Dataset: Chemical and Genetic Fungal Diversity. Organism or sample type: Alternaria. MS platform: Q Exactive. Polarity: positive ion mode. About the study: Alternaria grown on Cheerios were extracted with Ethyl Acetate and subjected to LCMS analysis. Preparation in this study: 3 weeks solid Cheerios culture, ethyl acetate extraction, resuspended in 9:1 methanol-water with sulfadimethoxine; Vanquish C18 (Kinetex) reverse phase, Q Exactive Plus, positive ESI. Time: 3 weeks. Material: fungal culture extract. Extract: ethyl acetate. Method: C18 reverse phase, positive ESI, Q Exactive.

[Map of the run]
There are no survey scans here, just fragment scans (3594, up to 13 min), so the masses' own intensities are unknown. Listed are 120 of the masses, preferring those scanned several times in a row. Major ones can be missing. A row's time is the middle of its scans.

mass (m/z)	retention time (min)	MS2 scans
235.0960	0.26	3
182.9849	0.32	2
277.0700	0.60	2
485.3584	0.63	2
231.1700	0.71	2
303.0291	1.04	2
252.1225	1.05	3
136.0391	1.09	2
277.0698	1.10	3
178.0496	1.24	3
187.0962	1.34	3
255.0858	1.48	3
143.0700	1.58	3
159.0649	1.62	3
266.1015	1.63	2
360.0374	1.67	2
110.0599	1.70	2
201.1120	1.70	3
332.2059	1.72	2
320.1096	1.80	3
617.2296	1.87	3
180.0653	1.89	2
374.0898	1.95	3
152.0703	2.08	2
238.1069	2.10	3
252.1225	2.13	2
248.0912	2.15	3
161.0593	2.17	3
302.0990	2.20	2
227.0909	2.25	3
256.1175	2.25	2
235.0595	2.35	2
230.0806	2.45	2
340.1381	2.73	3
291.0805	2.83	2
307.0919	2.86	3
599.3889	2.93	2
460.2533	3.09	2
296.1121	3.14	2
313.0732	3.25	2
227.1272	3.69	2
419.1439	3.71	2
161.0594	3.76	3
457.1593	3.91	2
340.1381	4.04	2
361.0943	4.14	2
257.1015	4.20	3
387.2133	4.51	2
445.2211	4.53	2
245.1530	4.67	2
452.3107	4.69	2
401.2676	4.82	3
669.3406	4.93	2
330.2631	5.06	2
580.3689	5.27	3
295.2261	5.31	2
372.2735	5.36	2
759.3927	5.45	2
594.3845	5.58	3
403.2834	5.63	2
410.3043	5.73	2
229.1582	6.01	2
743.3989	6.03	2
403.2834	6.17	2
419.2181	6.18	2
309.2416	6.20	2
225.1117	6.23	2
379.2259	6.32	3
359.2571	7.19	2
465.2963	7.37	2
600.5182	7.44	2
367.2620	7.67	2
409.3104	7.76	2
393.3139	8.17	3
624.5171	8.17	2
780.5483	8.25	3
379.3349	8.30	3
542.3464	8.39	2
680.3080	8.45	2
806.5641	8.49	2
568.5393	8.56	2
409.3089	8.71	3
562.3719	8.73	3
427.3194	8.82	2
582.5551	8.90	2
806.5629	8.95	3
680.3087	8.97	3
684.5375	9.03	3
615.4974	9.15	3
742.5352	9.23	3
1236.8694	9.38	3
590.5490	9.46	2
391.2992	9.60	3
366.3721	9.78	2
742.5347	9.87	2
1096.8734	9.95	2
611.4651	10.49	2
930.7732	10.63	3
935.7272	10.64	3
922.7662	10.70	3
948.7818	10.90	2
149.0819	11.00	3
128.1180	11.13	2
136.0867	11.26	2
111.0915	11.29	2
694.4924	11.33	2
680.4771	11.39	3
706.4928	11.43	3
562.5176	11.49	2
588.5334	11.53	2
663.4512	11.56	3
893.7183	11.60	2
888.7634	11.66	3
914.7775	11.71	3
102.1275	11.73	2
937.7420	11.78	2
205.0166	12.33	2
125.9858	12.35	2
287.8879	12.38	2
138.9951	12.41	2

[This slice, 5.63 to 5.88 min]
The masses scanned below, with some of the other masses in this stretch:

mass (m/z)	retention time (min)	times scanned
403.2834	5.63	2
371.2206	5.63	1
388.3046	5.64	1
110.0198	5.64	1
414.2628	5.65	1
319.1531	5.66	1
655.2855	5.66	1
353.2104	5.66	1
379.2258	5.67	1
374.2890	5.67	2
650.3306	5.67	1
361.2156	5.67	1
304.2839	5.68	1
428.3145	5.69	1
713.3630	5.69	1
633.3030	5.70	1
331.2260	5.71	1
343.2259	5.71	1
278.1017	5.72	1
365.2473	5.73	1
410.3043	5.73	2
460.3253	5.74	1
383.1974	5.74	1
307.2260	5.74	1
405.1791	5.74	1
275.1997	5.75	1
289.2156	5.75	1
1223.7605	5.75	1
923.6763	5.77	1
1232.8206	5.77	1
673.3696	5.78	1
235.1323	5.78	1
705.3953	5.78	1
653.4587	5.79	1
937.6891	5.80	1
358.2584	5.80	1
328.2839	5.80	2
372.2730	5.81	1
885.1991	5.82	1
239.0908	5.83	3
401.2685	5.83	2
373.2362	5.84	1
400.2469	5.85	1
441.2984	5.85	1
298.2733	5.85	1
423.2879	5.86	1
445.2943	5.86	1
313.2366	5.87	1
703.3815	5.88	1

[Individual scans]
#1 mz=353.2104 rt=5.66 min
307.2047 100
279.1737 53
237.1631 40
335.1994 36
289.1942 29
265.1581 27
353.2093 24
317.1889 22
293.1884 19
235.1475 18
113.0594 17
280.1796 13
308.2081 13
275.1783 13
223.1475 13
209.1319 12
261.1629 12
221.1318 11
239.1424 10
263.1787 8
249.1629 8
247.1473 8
The ion is C23H29O3+. Estimated probability 1.00.
Peaks:
  353.2093 C23H29O3+ precursor
  335.1994 C23H27O2+ (H2O lost)
  317.1889 C23H25O+ (2 H2O lost)
  307.2047 C22H27O+ (CH2O2 lost)
  293.1884 C21H25O+ (C2H4O2 lost)
  289.1942 C22H25+ (CH2O2 + H2O lost)
  279.1737 C20H23O+ (C3H6O2 lost)
  275.1783 C21H23+ (C2H6O3 lost)
  265.1581 C19H21O+ (C4H8O2 lost)
  263.1787 C20H23+ (C3H6O3 lost)
  261.1629 C20H21+ (C3H8O3 lost)
  249.1629 C19H21+ (C4H8O3 lost)
  247.1473 C19H19+ (C4H10O3 lost)
  239.1424 C17H19O+ (C6H10O2 lost)
  237.1631 C18H21+ (C5H8O3 lost)
  235.1475 C18H19+ (C5H10O3 lost)
  223.1475 C17H19+ (C6H10O3 lost)
  221.1318 C17H17+ (C6H12O3 lost)
  209.1319 C16H17+ (C7H12O3 lost)
  113.0594 C6H9O2+

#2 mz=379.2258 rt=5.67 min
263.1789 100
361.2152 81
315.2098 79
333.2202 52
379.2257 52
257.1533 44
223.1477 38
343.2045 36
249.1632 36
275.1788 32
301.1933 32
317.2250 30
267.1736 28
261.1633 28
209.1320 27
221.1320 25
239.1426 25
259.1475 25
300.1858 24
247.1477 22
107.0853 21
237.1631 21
The ion is C25H31O3+. Estimated probability 0.99.
Peaks:
  379.2257 C25H31O3+ precursor
  361.2152 C25H29O2+ (H2O lost)
  343.2045 C25H27O+ (2 H2O lost)
  333.2202 C24H29O+ (CH2O2 lost)
  317.2250 C24H29+ (CH2O3 lost)
  315.2098 C24H27+ (CH2O2 + H2O lost)
  300.1858 C23H24+•
  275.1788 C21H23+ (C4H8O3 lost)
  267.1736 C19H23O+ (C6H8O2 lost)
  263.1789 C20H23+ (C5H8O3 lost)
  261.1633 C20H21+ (C5H10O3 lost)
  259.1475 C20H19+ (C5H12O3 lost)
  257.1533 C17H21O2+ (C8H10O lost)
  249.1632 C19H21+ (C6H10O3 lost)
  247.1477 C19H19+ (C6H12O3 lost)
  239.1426 C17H19O+ (C8H12O2 lost)
  237.1631 C18H21+ (C7H10O3 lost)
  223.1477 C17H19+ (C8H12O3 lost)
  221.1320 C17H17+ (C8H14O3 lost)
  209.1320 C16H17+ (C9H14O3 lost)
  107.0853 C8H11+

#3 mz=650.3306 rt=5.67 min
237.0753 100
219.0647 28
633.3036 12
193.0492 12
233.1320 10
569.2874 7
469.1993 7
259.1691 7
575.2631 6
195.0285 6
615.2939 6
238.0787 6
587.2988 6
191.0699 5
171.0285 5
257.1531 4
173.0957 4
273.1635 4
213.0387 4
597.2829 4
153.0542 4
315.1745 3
Mass differences fit NH3 to 633.3036. Candidate ion formulas, none certain: C37H48NO9+ 0.79. The first would be C37H44O9 as [M+NH4]+. Under C37H48NO9+: assigned product ions: 633.3036 C37H45O9+, 615.2939 C37H43O8+, 587.2988 C36H43O7+, 575.2631 C34H39O8+, 569.2874 C36H41O6+, 273.1635 C21H21+, 259.1691 C17H23O2+, 257.1531 C17H21O2+, 237.0753 C12H13O5+, 233.1320 C18H17+, 219.0647 C12H11O4+, 195.0285 C9H7O5+, 193.0492 C10H9O4+, 191.0699 C11H11O3+, 173.0957 C12H13O+, 171.0285 C7H7O5+. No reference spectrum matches.

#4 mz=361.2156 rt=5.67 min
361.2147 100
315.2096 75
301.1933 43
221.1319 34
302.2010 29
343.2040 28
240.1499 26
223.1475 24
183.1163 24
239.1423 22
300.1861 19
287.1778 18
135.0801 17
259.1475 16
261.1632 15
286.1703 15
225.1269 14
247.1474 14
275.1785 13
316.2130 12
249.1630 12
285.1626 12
Tentative composition C25H29O2+. Estimated probability 0.78.
Peaks:
  361.2147 C25H29O2+ precursor
  343.2040 C25H27O+ (H2O lost)
  315.2096 C24H27+ (CH2O2 lost)
  300.1861 C23H24+•
  286.1703 C22H22+•
  285.1626 C22H21+ (C3H8O2 lost)
  275.1785 C21H23+ (C4H6O2 lost)
  261.1632 C20H21+ (C5H8O2 lost)
  259.1475 C20H19+ (C5H10O2 lost)
  249.1630 C19H21+ (C6H8O2 lost)
  247.1474 C19H19+ (C6H10O2 lost)
  240.1499 C17H20O+•
  239.1423 C17H19O+ (C8H10O lost)
  225.1269 C16H17O+ (C9H12O lost)
  223.1475 C17H19+ (C8H10O2 lost)
  221.1319 C17H17+ (C8H12O2 lost)
  183.1163 C14H15+ (C11H14O2 lost)
  135.0801 C9H11O+

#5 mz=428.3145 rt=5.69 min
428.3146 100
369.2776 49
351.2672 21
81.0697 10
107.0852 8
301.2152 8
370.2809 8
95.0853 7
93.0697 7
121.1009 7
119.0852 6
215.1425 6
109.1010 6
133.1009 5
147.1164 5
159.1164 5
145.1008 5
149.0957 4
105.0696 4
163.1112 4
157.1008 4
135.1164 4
The ion is C27H42NO3+. Estimated probability 0.93.
Peaks:
  428.3146 C27H42NO3+ precursor
  369.2776 C25H37O2+ (C2H5NO lost)
  351.2672 C25H35O+ (C2H7NO2 lost)
  301.2152 C20H29O2+ (C7H13NO lost)
  215.1425 C15H19O+
  163.1112 C11H15O+
  159.1164 C12H15+
  157.1008 C12H13+
  149.0957 C10H13O+
  147.1164 C11H15+
  145.1008 C11H13+
  135.1164 C10H15+
  133.1009 C10H13+
  121.1009 C9H13+
  119.0852 C9H11+
  109.1010 C8H13+
  107.0852 C8H11+
  105.0696 C8H9+
  95.0853 C7H11+
  93.0697 C7H9+
  81.0697 C6H9+

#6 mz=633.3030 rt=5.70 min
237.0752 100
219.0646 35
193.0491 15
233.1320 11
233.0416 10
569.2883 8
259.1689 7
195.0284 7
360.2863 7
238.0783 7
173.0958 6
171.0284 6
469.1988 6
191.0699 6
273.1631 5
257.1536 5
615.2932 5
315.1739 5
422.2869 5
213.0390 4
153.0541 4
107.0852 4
Fragments with one fitting formula: 171.0284 C7H7O5+. Candidate ion formulas, none certain: C29H49N2O11S+ 0.11. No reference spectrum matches.

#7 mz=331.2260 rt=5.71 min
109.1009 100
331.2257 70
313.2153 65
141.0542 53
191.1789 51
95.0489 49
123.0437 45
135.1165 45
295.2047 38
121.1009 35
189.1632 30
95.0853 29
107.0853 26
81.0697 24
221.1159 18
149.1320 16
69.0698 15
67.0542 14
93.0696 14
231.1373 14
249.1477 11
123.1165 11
The ion is C21H31O3+. Estimated probability 1.00. Likely class: Prenol lipids.
Peaks:
  331.2257 C21H31O3+ precursor
  313.2153 C21H29O2+ (H2O lost)
  295.2047 C21H27O+ (2 H2O lost)
  249.1477 C15H21O3+ (C6H10 lost)
  231.1373 C15H19O2+ (C6H12O lost)
  221.1159 C13H17O3+ (C8H14 lost)
  191.1789 C14H23+ (C7H8O3 lost)
  189.1632 C14H21+ (C7H10O3 lost)
  149.1320 C11H17+ (C10H14O3 lost)
  141.0542 C7H9O3+ (C14H22 lost)
  135.1165 C10H15+ (C11H16O3 lost)
  123.1165 C9H15+
  123.0437 C7H7O2+
  121.1009 C9H13+
  109.1009 C8H13+
  107.0853 C8H11+
  95.0853 C7H11+
  95.0489 C6H7O+
  93.0696 C7H9+
  81.0697 C6H9+
  69.0698 C5H9+
  67.0542 C5H7+

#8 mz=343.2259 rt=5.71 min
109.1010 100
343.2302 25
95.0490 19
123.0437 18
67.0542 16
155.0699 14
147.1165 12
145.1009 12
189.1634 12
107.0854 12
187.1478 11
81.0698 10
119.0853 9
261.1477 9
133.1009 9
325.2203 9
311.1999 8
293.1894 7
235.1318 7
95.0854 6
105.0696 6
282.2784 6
The ion is C22H31O3+. Estimated probability 1.00.
Peaks:
  311.1999 C21H27O2+ (CH4O lost)
  293.1894 C21H25O+
  261.1477 C16H21O3+ (C6H10 lost)
  235.1318 C14H19O3+ (C8H12 lost)
  189.1634 C14H21+ (C8H10O3 lost)
  187.1478 C14H19+ (C8H12O3 lost)
  155.0699 C8H11O3+ (C14H20 lost)
  147.1165 C11H15+ (C11H16O3 lost)
  145.1009 C11H13+ (C11H18O3 lost)
  133.1009 C10H13+
  123.0437 C7H7O2+
  119.0853 C9H11+
  109.1010 C8H13+
  107.0854 C8H11+
  105.0696 C8H9+
  95.0854 C7H11+
  95.0490 C6H7O+
  81.0698 C6H9+
  67.0542 C5H7+

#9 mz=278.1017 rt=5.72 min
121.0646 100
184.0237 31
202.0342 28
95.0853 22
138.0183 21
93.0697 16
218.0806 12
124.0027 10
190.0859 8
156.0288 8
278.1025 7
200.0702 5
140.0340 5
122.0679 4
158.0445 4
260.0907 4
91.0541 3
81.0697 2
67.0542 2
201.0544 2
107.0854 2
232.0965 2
[M+H]+ of C14H15NO5, probably MCA17-1, CC=CC=CC=CC(O)=C1C(=O)NC(CC(=O)O)C1=O. Estimated probability 0.74.
Ranked candidates for C14H15NO5 [M+H]+:
  MCA17-1, CC=CC=CC=CC(O)=C1C(=O)NC(CC(=O)O)C1=O (74%)
  other (26%)
Peaks:
  278.1025 C14H16NO5+ precursor
  218.0806 C12H12NO3+ (C2H4O2 lost)
  200.0702 C12H10NO2+ (C2H6O3 lost)
  190.0859 C11H12NO2+ (C3H4O3 lost)
  184.0237 C7H6NO5+ (C7H10 lost)
  158.0445 C6H8NO4+ (C8H8O lost)
  156.0288 C6H6NO4+ (C8H10O lost)
  140.0340 C6H6NO3+ (C8H10O2 lost)
  138.0183 C6H4NO3+ (C8H12O2 lost)
  121.0646 C8H9O+ (C6H7NO4 lost)
  95.0853 C7H11+ (C7H5NO5 lost)
  93.0697 C7H9+ (C7H7NO5 lost)

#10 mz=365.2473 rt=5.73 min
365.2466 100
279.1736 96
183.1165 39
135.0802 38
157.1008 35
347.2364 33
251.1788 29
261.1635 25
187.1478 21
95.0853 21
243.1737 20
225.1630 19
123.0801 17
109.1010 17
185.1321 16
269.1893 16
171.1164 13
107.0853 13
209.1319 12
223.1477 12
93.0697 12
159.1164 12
Precursor ion composition C25H33O2+; no structure assigned.
Peaks:
  365.2466 C25H33O2+ precursor
  347.2364 C25H31O+ (H2O lost)
  279.1736 C20H23O+ (C5H10O lost)
  269.1893 C19H25O+ (C6H8O lost)
  261.1635 C20H21+ (C5H12O2 lost)
  251.1788 C19H23+ (C6H10O2 lost)
  243.1737 C17H23O+ (C8H10O lost)
  225.1630 C17H21+ (C8H12O2 lost)
  223.1477 C17H19+ (C8H14O2 lost)
  209.1319 C16H17+ (C9H16O2 lost)
  187.1478 C14H19+ (C11H14O2 lost)
  185.1321 C14H17+ (C11H16O2 lost)
  183.1165 C14H15+ (C11H18O2 lost)
  171.1164 C13H15+ (C12H18O2 lost)
  159.1164 C12H15+
  157.1008 C12H13+
  135.0802 C9H11O+
  123.0801 C8H11O+
  109.1010 C8H13+
  107.0853 C8H11+
  95.0853 C7H11+
  93.0697 C7H9+

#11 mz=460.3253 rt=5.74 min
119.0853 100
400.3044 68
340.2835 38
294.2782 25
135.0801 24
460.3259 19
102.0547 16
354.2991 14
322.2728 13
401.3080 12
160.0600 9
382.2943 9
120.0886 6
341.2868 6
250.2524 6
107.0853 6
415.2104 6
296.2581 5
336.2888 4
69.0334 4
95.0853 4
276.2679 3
Tentative composition C24H46NO7+. Estimated probability 0.84.
Peaks:
  460.3259 C24H46NO7+ precursor
  400.3044 C22H42NO5+ (C2H4O2 lost)
  382.2943 C22H40NO4+ (C2H6O3 lost)
  354.2991 C21H40NO3+ (C3H6O4 lost)
  340.2835 C20H38NO3+ (C4H8O4 lost)
  336.2888 C21H38NO2+ (C3H8O5 lost)
  322.2728 C20H36NO2+ (C4H10O5 lost)
  296.2581 C18H34NO2+ (C6H12O5 lost)
  294.2782 C19H36NO+ (C5H10O6 lost)
  250.2524 C17H32N+
  160.0600 C6H10NO4+
  135.0801 C9H11O+
  119.0853 C9H11+
  107.0853 C8H11+
  69.0334 C4H5O+

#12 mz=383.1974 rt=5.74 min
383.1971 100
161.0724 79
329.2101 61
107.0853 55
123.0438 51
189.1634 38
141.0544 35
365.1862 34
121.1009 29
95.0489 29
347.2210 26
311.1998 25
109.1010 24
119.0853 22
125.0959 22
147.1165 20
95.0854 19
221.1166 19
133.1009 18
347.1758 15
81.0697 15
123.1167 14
Ion C21H32ClO4+, likely [M+H]+ of C21H31ClO4; structure open. Estimated probability 0.84. Likely class: Prenol lipids.
Peaks:
  383.1971 C21H32ClO4+ precursor
  365.1862 C21H30ClO3+ (H2O lost)
  347.2210 C21H31O4+ (HCl lost)
  347.1758 C21H28ClO2+ (2 H2O lost)
  329.2101 C21H29O3+
  311.1998 C21H27O2+
  221.1166 C13H17O3+ (C8H15ClO lost)
  189.1634 C14H21+ (C7H11ClO4 lost)
  161.0724 C8H14ClO+
  147.1165 C11H15+
  141.0544 C7H9O3+
  133.1009 C10H13+
  125.0959 C8H13O+
  123.1167 C9H15+
  123.0438 C7H7O2+
  121.1009 C9H13+
  119.0853 C9H11+
  109.1010 C8H13+
  107.0853 C8H11+
  95.0854 C7H11+
  95.0489 C6H7O+
  81.0697 C6H9+

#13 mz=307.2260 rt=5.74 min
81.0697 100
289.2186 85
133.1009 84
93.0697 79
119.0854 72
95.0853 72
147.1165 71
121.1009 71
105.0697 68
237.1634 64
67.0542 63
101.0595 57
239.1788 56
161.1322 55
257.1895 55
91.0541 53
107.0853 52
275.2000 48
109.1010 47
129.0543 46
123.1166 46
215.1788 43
The ion is C19H31O3+. Estimated probability 1.00.
Peaks:
  275.2000 C18H27O2+ (CH4O lost)
  257.1895 C18H25O+
  239.1788 C18H23+
  237.1634 C18H21+
  215.1788 C16H23+ (C3H8O3 lost)
  161.1322 C12H17+ (C7H14O3 lost)
  147.1165 C11H15+ (C8H16O3 lost)
  133.1009 C10H13+ (C9H18O3 lost)
  129.0543 C6H9O3+ (C13H22 lost)
  123.1166 C9H15+ (C10H16O3 lost)
  121.1009 C9H13+ (C10H18O3 lost)
  119.0854 C9H11+ (C10H20O3 lost)
  109.1010 C8H13+ (C11H18O3 lost)
  107.0853 C8H11+
  105.0697 C8H9+
  101.0595 C5H9O2+
  95.0853 C7H11+
  93.0697 C7H9+
  91.0541 C7H7+
  81.0697 C6H9+
  67.0542 C5H7+

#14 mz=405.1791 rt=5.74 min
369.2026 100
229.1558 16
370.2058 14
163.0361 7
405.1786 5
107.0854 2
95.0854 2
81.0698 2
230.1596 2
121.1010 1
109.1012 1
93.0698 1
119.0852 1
Elutes with scan 12, and together they fit one molecule, C21H31ClO4, as [M+H]+ there and [M+Na]+ here. That would make the ion C21H31ClNaO4+.
Peaks:
  405.1786 C21H31ClNaO4+ precursor
  369.2026 C21H30NaO4+ (HCl lost)
  229.1558 C14H22NaO+ (C7H9ClO3 lost)
  163.0361 C7H8NaO3+

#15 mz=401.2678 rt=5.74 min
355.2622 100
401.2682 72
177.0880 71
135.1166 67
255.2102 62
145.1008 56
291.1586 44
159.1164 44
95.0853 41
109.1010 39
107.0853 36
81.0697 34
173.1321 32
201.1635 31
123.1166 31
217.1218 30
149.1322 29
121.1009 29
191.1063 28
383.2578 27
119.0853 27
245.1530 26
The ion is C25H37O4+. Estimated probability 1.00.
Peaks:
  401.2682 C25H37O4+ precursor
  383.2578 C25H35O3+ (H2O lost)
  355.2622 C24H35O2+ (CH2O2 lost)
  291.1586 C17H23O4+ (C8H14 lost)
  255.2102 C19H27+ (C6H10O4 lost)
  245.1530 C16H21O2+ (C9H16O2 lost)
  217.1218 C14H17O2+ (C11H20O2 lost)
  201.1635 C15H21+
  191.1063 C12H15O2+
  173.1321 C13H17+
  159.1164 C12H15+
  149.1322 C11H17+
  145.1008 C11H13+
  135.1166 C10H15+
  123.1166 C9H15+
  121.1009 C9H13+
  119.0853 C9H11+
  109.1010 C8H13+
  107.0853 C8H11+
  95.0853 C7H11+
  81.0697 C6H9+

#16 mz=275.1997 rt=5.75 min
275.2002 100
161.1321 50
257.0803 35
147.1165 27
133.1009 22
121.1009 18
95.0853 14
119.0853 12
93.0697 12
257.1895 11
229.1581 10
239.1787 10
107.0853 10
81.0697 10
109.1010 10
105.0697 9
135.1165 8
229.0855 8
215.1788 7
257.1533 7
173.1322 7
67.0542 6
The ion is C18H27O2+. Estimated probability 1.00.
Peaks:
  275.2002 C18H27O2+ precursor
  257.1895 C18H25O+ (H2O lost)
  239.1787 C18H23+ (2 H2O lost)
  229.1581 C16H21O+ (C2H6O lost)
  215.1788 C16H23+ (C2H4O2 lost)
  173.1322 C13H17+ (C5H10O2 lost)
  161.1321 C12H17+ (C6H10O2 lost)
  147.1165 C11H15+ (C7H12O2 lost)
  135.1165 C10H15+ (C8H12O2 lost)
  133.1009 C10H13+ (C8H14O2 lost)
  121.1009 C9H13+ (C9H14O2 lost)
  119.0853 C9H11+ (C9H16O2 lost)
  109.1010 C8H13+ (C10H14O2 lost)
  107.0853 C8H11+ (C10H16O2 lost)
  105.0697 C8H9+ (C10H18O2 lost)
  95.0853 C7H11+ (C11H16O2 lost)
  93.0697 C7H9+ (C11H18O2 lost)
  81.0697 C6H9+ (C12H18O2 lost)
  67.0542 C5H7+

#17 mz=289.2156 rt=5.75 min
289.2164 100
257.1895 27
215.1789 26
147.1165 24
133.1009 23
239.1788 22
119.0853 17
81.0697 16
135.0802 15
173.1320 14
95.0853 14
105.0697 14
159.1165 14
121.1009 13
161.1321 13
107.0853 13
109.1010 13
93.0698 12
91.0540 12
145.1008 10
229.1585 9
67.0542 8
The ion is C19H29O2+. Estimated probability 1.00.
Peaks:
  289.2164 C19H29O2+ precursor
  257.1895 C18H25O+ (CH4O lost)
  239.1788 C18H23+
  229.1585 C16H21O+ (C3H8O lost)
  215.1789 C16H23+ (C3H6O2 lost)
  173.1320 C13H17+ (C6H12O2 lost)
  161.1321 C12H17+ (C7H12O2 lost)
  159.1165 C12H15+ (C7H14O2 lost)
  147.1165 C11H15+ (C8H14O2 lost)
  145.1008 C11H13+ (C8H16O2 lost)
  135.0802 C9H11O+ (C10H18O lost)
  133.1009 C10H13+ (C9H16O2 lost)
  121.1009 C9H13+ (C10H16O2 lost)
  119.0853 C9H11+ (C10H18O2 lost)
  109.1010 C8H13+ (C11H16O2 lost)
  107.0853 C8H11+ (C11H18O2 lost)
  105.0697 C8H9+ (C11H20O2 lost)
  95.0853 C7H11+ (C12H18O2 lost)
  93.0698 C7H9+ (C12H20O2 lost)
  91.0540 C7H7+ (C12H22O2 lost)
  81.0697 C6H9+
  67.0542 C5H7+

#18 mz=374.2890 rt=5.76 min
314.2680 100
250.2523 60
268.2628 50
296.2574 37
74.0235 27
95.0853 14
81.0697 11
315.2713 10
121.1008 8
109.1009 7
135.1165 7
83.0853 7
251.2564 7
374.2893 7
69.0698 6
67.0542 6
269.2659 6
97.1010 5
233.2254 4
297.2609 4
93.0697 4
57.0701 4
Ion C20H40NO5+, likely [M+H]+ of C20H39NO5; structure open. Estimated probability 0.96. Likely class: Carboxylic acids and derivatives.
Ranked candidates for C20H39NO5 [M+H]+:
  CCCCCCCCCCCCCC(CC(O)C(N)C(=O)O)OC(C)=O (in silico) (12%)
  other (88%)
Peaks:
  374.2893 C20H40NO5+ precursor
  314.2680 C18H36NO3+ (C2H4O2 lost)
  296.2574 C18H34NO2+ (C2H6O3 lost)
  268.2628 C17H34NO+ (C3H6O4 lost)
  250.2523 C17H32N+ (C3H8O5 lost)
  135.1165 C10H15+
  121.1008 C9H13+
  109.1009 C8H13+
  97.1010 C7H13+
  95.0853 C7H11+
  83.0853 C6H11+
  81.0697 C6H9+
  74.0235 C2H4NO2+
  69.0698 C5H9+
  67.0542 C5H7+

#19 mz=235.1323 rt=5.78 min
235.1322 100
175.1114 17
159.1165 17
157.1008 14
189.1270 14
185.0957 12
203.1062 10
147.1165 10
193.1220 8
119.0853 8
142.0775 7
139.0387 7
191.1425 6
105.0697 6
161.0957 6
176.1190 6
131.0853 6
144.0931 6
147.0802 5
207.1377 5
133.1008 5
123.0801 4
The ion is C14H19O3+. Estimated probability 1.00. Likely class: Pyrans.
Peaks:
  235.1322 C14H19O3+ precursor
  207.1377 C13H19O2+ (CO lost)
  203.1062 C13H15O2+ (CH4O lost)
  193.1220 C12H17O2+ (C2H2O lost)
  191.1425 C13H19O+ (CO2 lost)
  189.1270 C13H17O+ (CH2O2 lost)
  185.0957 C13H13O+
  176.1190 C12H16O+•
  175.1114 C12H15O+ (C2H4O2 lost)
  161.0957 C11H13O+ (C3H6O2 lost)
  159.1165 C12H15+ (C2H4O3 lost)
  157.1008 C12H13+ (C2H6O3 lost)
  147.1165 C11H15+ (C3H4O3 lost)
  147.0802 C10H11O+ (C4H8O2 lost)
  144.0931 C11H12+•
  142.0775 C11H10+•
  139.0387 C7H7O3+ (C7H12 lost)
  133.1008 C10H13+ (C4H6O3 lost)
  131.0853 C10H11+ (C4H8O3 lost)
  123.0801 C8H11O+ (C6H8O2 lost)
  119.0853 C9H11+ (C5H8O3 lost)
  105.0697 C8H9+ (C6H10O3 lost)

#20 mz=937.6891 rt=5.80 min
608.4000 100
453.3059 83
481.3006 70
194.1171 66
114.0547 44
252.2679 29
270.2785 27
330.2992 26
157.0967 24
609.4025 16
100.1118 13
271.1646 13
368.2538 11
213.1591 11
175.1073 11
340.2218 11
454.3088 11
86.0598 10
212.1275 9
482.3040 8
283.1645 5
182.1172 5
Fragments with one fitting formula: 157.0967 C7H13N2O2+, 114.0547 C5H8NO2+, 100.1118 C6H14N+, 86.0598 C4H8NO+. No formula scored well. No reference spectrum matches.

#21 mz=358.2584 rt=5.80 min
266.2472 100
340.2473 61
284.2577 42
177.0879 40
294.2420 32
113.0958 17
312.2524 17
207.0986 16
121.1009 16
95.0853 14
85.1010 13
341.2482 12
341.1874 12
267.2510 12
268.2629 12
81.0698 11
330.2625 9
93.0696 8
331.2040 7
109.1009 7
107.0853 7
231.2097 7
Ion C19H36NO5+, likely [M+H]+ of C19H35NO5; structure open. Estimated probability 0.99.
Peaks:
  340.2473 C19H34NO4+ (H2O lost)
  330.2625 C18H36NO4+ (CO lost)
  312.2524 C18H34NO3+ (CH2O2 lost)
  294.2420 C18H32NO2+ (CH2O2 + H2O lost)
  284.2577 C17H34NO2+ (C2H2O3 lost)
  268.2629 C17H34NO+ (C2H2O4 lost)
  266.2472 C17H32NO+ (C2H4O4 lost)
  231.2097 C17H27+
  121.1009 C9H13+
  113.0958 C7H13O+
  109.1009 C8H13+
  107.0853 C8H11+
  95.0853 C7H11+
  93.0696 C7H9+
  85.1010 C6H13+
  81.0698 C6H9+

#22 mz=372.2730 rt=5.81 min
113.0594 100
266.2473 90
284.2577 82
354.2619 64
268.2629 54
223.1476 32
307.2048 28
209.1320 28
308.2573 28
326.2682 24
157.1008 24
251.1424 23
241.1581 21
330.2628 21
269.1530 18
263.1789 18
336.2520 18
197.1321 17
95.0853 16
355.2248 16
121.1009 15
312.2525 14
Ion C20H38NO5+, likely [M+H]+ of C20H37NO5; structure open. Estimated probability 0.94.
Peaks:
  354.2619 C20H36NO4+ (H2O lost)
  336.2520 C20H34NO3+ (2 H2O lost)
  330.2628 C18H36NO4+ (C2H2O lost)
  326.2682 C19H36NO3+ (CH2O2 lost)
  312.2525 C18H34NO3+ (C2H4O2 lost)
  308.2573 C19H34NO2+ (CH2O2 + H2O lost)
  284.2577 C17H34NO2+ (C3H4O3 lost)
  268.2629 C17H34NO+ (C3H4O4 lost)
  266.2473 C17H32NO+ (C3H6O4 lost)
  241.1581 C17H21O+
  197.1321 C15H17+
  157.1008 C12H13+
  121.1009 C9H13+
  113.0594 C6H9O2+
  95.0853 C7H11+

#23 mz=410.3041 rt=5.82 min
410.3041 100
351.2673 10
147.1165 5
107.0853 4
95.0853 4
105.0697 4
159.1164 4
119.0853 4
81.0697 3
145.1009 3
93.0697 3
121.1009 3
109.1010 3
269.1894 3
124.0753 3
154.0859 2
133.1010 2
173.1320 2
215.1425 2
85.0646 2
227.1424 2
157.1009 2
The ion is C27H40NO2+. Estimated probability 0.93.
Peaks:
  410.3041 C27H40NO2+ precursor
  351.2673 C25H35O+ (C2H5NO lost)
  269.1894 C19H25O+ (C8H15NO lost)
  227.1424 C16H19O+ (C11H21NO lost)
  215.1425 C15H19O+ (C12H21NO lost)
  173.1320 C13H17+
  159.1164 C12H15+
  157.1009 C12H13+
  154.0859 C8H12NO2+
  147.1165 C11H15+
  145.1009 C11H13+
  133.1010 C10H13+
  124.0753 C7H10NO+
  121.1009 C9H13+
  119.0853 C9H11+
  109.1010 C8H13+
  107.0853 C8H11+
  105.0697 C8H9+
  95.0853 C7H11+
  93.0697 C7H9+
  85.0646 C5H9O+
  81.0697 C6H9+

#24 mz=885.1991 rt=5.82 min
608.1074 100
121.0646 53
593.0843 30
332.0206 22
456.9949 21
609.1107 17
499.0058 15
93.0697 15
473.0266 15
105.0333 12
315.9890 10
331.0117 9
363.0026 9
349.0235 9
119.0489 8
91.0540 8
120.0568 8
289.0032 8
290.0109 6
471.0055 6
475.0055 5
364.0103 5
Fragments with one fitting formula: 121.0646 C8H9O+, 93.0697 C7H9+, 91.0540 C7H7+. No formula scored well. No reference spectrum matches.

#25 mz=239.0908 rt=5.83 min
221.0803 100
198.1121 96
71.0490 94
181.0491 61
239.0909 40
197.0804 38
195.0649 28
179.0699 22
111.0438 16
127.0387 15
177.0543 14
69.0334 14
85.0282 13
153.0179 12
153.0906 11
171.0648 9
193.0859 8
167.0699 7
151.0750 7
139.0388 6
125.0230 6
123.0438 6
The ion is C12H15O5+. Estimated probability 1.00.
Peaks:
  239.0909 C12H15O5+ precursor
  221.0803 C12H13O4+ (H2O lost)
  197.0804 C10H13O4+ (C2H2O lost)
  195.0649 C10H11O4+ (C2H4O lost)
  193.0859 C11H13O3+ (CH2O2 lost)
  181.0491 C9H9O4+ (C3H6O lost)
  179.0699 C10H11O3+ (C2H4O2 lost)
  177.0543 C10H9O3+ (C2H6O2 lost)
  171.0648 C8H11O4+ (C4H4O lost)
  167.0699 C9H11O3+ (C3H4O2 lost)
  153.0906 C9H13O2+ (C3H2O3 lost)
  153.0179 C7H5O4+ (C5H10O lost)
  151.0750 C9H11O2+ (C3H4O3 lost)
  139.0388 C7H7O3+ (C5H8O2 lost)
  127.0387 C6H7O3+ (C6H8O2 lost)
  125.0230 C6H5O3+ (C6H10O2 lost)
  123.0438 C7H7O2+ (C5H8O3 lost)
  111.0438 C6H7O2+ (C6H8O3 lost)
  85.0282 C4H5O2+ (C8H10O3 lost)
  71.0490 C4H7O+ (C8H8O4 lost)
  69.0334 C4H5O+ (C8H10O4 lost)

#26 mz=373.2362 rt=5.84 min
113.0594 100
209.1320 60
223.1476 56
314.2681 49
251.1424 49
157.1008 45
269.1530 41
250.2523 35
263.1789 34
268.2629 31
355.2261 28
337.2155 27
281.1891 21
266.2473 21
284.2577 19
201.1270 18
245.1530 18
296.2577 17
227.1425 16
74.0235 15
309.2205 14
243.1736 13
Tentative composition C23H33O4+. Estimated probability 0.80.
Peaks:
  355.2261 C23H31O3+ (H2O lost)
  337.2155 C23H29O2+ (2 H2O lost)
  309.2205 C22H29O+ (CH2O2 + H2O lost)
  281.1891 C20H25O+ (C3H8O3 lost)
  269.1530 C18H21O2+ (C5H12O2 lost)
  263.1789 C20H23+
  245.1530 C16H21O2+ (C7H12O2 lost)
  243.1736 C17H23O+ (C6H10O3 lost)
  227.1425 C16H19O+ (C7H14O3 lost)
  223.1476 C17H19+ (C6H14O4 lost)
  209.1320 C16H17+ (C7H16O4 lost)
  201.1270 C14H17O+ (C9H16O3 lost)
  157.1008 C12H13+
  113.0594 C6H9O2+

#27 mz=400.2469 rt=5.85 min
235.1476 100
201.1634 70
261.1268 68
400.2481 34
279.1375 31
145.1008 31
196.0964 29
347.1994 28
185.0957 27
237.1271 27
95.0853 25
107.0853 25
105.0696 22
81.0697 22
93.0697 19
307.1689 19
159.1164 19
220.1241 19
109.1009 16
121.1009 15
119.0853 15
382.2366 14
Tentative composition C24H34NO4+. Estimated probability 0.65.
Peaks:
  400.2481 C24H34NO4+ precursor
  382.2366 C24H32NO3+ (H2O lost)
  347.1994 C24H27O2+ (2 H2O + NH3 lost)
  307.1689 C21H23O2+
  237.1271 C17H17O+ (C7H17NO3 lost)
  235.1476 C18H19+ (C6H15NO4 lost)
  220.1241 C17H16+•
  201.1634 C15H21+ (C9H13NO4 lost)
  196.0964 C10H14NO3+
  185.0957 C13H13O+
  159.1164 C12H15+
  145.1008 C11H13+
  121.1009 C9H13+
  119.0853 C9H11+
  109.1009 C8H13+
  107.0853 C8H11+
  105.0696 C8H9+
  95.0853 C7H11+
  93.0697 C7H9+
  81.0697 C6H9+

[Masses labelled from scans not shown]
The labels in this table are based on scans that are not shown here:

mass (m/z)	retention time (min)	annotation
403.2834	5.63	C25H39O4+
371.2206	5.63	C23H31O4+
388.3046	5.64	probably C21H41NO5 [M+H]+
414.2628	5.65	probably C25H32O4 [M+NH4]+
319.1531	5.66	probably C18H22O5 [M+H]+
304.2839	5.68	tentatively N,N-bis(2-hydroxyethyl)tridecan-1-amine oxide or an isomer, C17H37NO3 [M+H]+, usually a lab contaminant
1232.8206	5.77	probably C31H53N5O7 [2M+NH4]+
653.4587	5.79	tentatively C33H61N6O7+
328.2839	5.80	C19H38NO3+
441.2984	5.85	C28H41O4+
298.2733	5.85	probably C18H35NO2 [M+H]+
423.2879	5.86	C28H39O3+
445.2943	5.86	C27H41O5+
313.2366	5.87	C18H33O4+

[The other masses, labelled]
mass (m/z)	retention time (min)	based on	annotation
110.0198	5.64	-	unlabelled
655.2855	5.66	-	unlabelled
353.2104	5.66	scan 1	C23H29O3+
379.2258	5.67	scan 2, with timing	probably [M+H-H2O]+ of the molecule that gives 414.2628 (C25H32O4)
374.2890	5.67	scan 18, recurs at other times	probably C20H39NO5 [M+H]+ (perhaps background, or a peak's tail)
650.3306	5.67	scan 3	unlabelled
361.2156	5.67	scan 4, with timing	probably [M+H-2H2O]+ of the molecule that gives 414.2628 (C25H32O4)
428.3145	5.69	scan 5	C27H42NO3+
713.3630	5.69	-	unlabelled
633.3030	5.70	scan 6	unlabelled
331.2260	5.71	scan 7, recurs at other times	C21H31O3+ (perhaps background, or a peak's tail)
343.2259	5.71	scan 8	C22H31O3+
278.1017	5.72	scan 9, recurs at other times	likely MCA17-1, C14H15NO5 [M+H]+ (perhaps background, or a peak's tail)
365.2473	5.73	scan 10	C25H33O2+
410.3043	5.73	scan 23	C27H40NO2+
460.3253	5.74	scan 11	tentatively C24H46NO7+
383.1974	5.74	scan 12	probably C21H31ClO4 [M+H]+
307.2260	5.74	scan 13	C19H31O3+
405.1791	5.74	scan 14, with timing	probably [M+Na]+ of the molecule that gives 383.1974 (C21H31ClO4)
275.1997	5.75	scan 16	C18H27O2+
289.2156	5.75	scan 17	C19H29O2+
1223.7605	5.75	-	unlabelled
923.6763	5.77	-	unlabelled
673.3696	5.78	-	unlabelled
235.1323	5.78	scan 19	C14H19O3+
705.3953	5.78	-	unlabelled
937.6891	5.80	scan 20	unlabelled
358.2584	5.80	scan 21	probably C19H35NO5 [M+H]+
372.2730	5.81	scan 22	probably C20H37NO5 [M+H]+
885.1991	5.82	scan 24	unlabelled
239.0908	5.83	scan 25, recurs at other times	C12H15O5+ (perhaps background, or a peak's tail)
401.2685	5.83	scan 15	C25H37O4+
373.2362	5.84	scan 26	tentatively C23H33O4+
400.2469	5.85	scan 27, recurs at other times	tentatively C24H34NO4+ (perhaps background, or a peak's tail)
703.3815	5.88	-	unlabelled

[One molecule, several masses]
- At 5.65 min, 3 masses probably come from one molecule, C25H32O4: 414.2628 [M+NH4]+, 379.2258 [M+H-H2O]+ and 361.2156 [M+H-2H2O]+.
- At 5.74 min, 2 masses probably come from one molecule, C21H31ClO4: 383.1974 [M+H]+ and 405.1791 [M+Na]+.